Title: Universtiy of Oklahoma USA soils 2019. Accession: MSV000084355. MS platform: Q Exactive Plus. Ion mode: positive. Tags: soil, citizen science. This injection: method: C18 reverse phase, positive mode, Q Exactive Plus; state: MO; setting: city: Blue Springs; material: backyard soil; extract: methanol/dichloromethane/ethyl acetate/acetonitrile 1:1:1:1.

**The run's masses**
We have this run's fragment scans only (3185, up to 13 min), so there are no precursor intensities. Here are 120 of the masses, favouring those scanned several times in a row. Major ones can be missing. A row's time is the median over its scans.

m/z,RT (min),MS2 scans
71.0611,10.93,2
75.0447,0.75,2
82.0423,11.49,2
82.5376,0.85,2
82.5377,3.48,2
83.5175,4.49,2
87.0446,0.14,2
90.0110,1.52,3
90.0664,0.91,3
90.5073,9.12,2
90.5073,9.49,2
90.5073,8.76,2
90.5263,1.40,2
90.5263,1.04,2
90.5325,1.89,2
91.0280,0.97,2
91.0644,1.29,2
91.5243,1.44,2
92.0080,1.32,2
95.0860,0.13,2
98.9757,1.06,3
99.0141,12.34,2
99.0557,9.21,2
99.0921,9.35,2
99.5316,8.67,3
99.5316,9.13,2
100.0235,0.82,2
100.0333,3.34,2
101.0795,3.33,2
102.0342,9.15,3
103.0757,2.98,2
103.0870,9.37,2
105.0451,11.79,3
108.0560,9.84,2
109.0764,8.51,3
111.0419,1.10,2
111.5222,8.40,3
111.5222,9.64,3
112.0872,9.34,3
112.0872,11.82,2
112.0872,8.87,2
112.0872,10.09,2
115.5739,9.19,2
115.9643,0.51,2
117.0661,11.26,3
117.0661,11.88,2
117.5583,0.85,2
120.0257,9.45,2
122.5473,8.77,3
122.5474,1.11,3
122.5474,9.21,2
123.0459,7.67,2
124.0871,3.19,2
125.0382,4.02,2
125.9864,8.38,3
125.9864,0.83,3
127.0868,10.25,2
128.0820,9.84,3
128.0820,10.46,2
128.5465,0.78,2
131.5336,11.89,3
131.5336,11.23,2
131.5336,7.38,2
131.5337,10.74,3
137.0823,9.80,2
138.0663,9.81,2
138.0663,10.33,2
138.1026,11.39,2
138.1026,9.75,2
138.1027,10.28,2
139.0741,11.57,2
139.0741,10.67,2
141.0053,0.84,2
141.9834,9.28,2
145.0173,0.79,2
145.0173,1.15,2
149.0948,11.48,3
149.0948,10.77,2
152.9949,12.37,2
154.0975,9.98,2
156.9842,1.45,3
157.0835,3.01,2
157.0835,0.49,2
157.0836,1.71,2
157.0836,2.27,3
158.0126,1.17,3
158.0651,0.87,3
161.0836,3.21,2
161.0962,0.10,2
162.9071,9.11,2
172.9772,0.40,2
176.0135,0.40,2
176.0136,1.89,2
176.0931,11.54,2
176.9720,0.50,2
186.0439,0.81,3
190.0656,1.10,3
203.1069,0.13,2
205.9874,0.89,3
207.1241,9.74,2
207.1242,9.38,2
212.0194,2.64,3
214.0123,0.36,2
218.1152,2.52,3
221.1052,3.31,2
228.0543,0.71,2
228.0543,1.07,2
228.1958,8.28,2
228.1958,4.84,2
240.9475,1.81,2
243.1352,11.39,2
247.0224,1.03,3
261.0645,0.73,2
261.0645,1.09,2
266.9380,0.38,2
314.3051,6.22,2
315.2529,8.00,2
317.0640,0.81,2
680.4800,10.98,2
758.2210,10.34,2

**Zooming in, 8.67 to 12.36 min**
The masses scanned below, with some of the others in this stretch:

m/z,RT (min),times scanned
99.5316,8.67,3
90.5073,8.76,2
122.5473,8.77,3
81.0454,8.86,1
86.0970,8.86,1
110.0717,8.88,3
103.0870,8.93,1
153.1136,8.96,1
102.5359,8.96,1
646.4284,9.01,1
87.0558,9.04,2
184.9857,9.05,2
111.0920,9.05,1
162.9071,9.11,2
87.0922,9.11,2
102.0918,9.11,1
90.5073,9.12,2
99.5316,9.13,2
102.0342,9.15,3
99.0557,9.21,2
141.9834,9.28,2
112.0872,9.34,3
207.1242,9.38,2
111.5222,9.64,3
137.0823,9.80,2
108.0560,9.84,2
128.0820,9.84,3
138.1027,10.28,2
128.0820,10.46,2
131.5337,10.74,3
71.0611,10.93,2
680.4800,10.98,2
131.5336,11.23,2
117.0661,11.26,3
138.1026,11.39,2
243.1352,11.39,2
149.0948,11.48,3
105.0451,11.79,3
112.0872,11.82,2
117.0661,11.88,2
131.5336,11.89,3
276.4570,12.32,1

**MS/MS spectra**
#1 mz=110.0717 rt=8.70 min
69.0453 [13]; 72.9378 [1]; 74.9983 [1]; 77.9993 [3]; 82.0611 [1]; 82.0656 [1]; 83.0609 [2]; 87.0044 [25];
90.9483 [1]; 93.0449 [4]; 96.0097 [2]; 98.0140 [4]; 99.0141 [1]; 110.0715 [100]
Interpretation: Ion formula probably C5H8N3+.

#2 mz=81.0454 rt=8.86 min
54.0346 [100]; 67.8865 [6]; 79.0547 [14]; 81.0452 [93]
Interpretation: Ion C4H5N2+, likely [M+H]+ of C4H4N2; structure open.
Candidates for C4H4N2 [M+H]+, with the chance of each: Pyrimidine, c1cncnc1 (0.12); Pyrazine, c1cnccn1 (0.08); not listed (0.80)
Peak assignments: 54.0346 = C3H4N+ (loss of HCN); 81.0452 = precursor

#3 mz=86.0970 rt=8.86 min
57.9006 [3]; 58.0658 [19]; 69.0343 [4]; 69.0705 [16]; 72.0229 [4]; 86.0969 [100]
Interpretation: Precursor loses NH3 to 69.0705, C2H4 to 58.0658. Small ions: 69.0705 C5H9+, 58.0658 C3H8N+.

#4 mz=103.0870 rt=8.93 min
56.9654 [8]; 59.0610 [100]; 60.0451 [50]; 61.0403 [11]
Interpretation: Ion C4H11N2O+, likely [M+H]+ of C4H10N2O; structure open.
Candidates for C4H10N2O [M+H]+, with the chance of each: 2,5-dimethyl-1,3,4-oxadiazolidine, CC1NNC(C)O1 (0.09); 3,5-dimethyl-1,2,4-oxadiazolidine, CC1NOC(C)N1 (0.03); not listed (0.88)
Peak assignments: 59.0610 = C2H7N2+ (loss of C2H4O); 60.0451 = C2H6NO+ (loss of C2H5N)

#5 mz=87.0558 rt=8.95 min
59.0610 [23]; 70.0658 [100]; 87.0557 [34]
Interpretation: The ion is C3H7N2O+. This scan alone may not settle the call.

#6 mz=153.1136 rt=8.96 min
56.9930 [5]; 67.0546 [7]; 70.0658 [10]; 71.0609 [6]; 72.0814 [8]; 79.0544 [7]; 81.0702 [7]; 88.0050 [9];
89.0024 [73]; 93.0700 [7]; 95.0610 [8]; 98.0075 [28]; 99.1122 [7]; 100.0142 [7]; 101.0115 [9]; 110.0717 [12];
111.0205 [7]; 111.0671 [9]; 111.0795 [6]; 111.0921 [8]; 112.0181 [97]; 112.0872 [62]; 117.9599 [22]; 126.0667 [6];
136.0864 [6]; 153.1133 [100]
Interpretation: Ion formula probably C7H13N4+.

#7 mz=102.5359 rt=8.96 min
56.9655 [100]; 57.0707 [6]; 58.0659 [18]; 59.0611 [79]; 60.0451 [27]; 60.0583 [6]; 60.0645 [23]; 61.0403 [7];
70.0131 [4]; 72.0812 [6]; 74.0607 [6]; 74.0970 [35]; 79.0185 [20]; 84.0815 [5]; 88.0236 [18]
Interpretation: No annotation.

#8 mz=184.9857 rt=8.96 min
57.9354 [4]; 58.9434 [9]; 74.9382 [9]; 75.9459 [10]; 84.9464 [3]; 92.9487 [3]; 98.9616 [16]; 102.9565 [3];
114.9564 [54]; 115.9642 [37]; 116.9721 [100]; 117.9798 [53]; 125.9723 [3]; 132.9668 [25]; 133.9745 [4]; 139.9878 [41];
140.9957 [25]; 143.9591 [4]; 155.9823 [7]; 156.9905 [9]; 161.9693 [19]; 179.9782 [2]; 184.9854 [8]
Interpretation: Reads as inorganic or metal-containing ion.

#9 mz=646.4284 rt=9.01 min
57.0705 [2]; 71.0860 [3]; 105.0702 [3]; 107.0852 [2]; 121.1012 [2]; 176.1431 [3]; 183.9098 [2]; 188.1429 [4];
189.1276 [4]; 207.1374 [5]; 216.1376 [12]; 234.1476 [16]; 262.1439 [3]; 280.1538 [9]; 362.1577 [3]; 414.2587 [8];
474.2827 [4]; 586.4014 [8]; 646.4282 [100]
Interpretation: Ion C35H61NNaO8+, likely [M+Na]+ of C35H61NO8; structure open. This scan alone may not settle the call.
Peak assignments: 57.0705 = C4H9+; 71.0860 = C5H11+; 105.0702 = C8H9+; 107.0852 = C8H11+; 121.1012 = C9H13+; 176.1431 = C12H18N+; 188.1429 = C13H18N+; 189.1276 = C13H17O+; 234.1476 = C12H21NNaO2+; 262.1439 = C15H20NO3+; 362.1577 = C17H25NNaO6+; 474.2827 = C25H41NNaO6+; 646.4282 = precursor

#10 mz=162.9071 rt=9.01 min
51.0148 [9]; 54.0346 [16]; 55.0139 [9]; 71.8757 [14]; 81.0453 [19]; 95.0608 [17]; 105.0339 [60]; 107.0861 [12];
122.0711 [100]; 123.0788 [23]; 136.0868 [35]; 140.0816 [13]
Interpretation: Unknown.

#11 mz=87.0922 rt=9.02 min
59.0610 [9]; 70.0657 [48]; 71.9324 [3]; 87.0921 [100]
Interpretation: Ion formula probably C4H11N2+.
Candidates for C4H10N2 [M+H]+, with the chance of each: 3-iminobutan-2-amine, CC(=N)C(C)N (0.28); 1,3-dimethylaziridin-2-amine, CC1C(N)N1C (0.10); 2-methylcyclopropane-1,1-diamine, CC1CC1(N)N (0.09); not listed (0.53)
Peak assignments: 59.0610 = C2H7N2+ (loss of C2H4); 70.0657 = C4H8N+ (loss of NH3); 87.0921 = precursor

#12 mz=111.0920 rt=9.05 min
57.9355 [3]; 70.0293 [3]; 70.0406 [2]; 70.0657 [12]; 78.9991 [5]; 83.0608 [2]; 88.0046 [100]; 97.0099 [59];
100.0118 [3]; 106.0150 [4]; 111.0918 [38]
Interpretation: The ion is C6H11N2+. This scan alone may not settle the call. Much of the strong signal is not assigned to this ion.

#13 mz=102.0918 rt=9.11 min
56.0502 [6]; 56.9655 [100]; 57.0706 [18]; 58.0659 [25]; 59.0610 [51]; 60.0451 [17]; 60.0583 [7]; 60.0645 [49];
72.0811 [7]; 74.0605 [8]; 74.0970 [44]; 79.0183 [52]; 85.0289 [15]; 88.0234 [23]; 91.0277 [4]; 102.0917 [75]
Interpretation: The ion is C5H12NO+. This scan alone may not settle the call.

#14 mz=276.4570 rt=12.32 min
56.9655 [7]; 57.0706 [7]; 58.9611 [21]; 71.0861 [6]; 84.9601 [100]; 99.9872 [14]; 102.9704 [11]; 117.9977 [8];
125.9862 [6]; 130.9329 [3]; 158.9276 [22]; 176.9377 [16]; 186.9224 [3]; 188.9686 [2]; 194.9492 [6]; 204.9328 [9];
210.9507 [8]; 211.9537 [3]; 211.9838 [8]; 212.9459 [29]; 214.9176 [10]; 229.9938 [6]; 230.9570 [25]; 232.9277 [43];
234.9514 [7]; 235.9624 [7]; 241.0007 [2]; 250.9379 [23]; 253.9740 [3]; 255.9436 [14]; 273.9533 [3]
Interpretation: Small ions: 71.0861 C5H11+, 57.0706 C4H9+.

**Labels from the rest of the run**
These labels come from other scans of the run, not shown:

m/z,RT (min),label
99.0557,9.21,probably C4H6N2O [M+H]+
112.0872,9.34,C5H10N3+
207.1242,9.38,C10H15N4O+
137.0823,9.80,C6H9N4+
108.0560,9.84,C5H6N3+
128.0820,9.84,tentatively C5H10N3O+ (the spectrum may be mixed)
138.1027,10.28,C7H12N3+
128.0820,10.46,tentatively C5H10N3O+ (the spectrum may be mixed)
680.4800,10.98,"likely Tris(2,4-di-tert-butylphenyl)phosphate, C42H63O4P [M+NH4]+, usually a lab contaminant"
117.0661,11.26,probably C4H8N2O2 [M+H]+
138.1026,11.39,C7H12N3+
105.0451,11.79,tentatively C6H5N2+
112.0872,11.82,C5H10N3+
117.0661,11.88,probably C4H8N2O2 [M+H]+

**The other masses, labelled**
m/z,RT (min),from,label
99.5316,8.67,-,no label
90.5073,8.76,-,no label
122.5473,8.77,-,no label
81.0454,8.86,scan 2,probably C4H4N2 [M+H]+
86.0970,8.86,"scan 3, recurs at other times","no label (perhaps background, or a peak's tail)"
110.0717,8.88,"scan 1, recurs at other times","tentatively C5H8N3+ (perhaps background, or a peak's tail)"
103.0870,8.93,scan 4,probably C4H10N2O [M+H]+
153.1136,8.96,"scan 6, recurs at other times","tentatively C7H13N4+ (perhaps background, or a peak's tail)"
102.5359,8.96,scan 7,no label
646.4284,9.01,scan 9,probably C35H61NO8 [M+Na]+
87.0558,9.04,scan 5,probably C3H7N2O+
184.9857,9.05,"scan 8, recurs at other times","probably an inorganic or metal-containing ion (perhaps background, or a peak's tail)"
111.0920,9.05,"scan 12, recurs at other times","probably C6H11N2+ (the spectrum may be mixed) (perhaps background, or a peak's tail)"
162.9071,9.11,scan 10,no label
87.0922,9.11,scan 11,tentatively C4H11N2+
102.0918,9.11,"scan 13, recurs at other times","probably C5H12NO+ (perhaps background, or a peak's tail)"
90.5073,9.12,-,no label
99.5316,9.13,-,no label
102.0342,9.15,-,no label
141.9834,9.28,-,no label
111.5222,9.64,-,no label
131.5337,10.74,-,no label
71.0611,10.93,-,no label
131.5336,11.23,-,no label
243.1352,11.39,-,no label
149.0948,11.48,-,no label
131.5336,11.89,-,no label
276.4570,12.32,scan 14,no label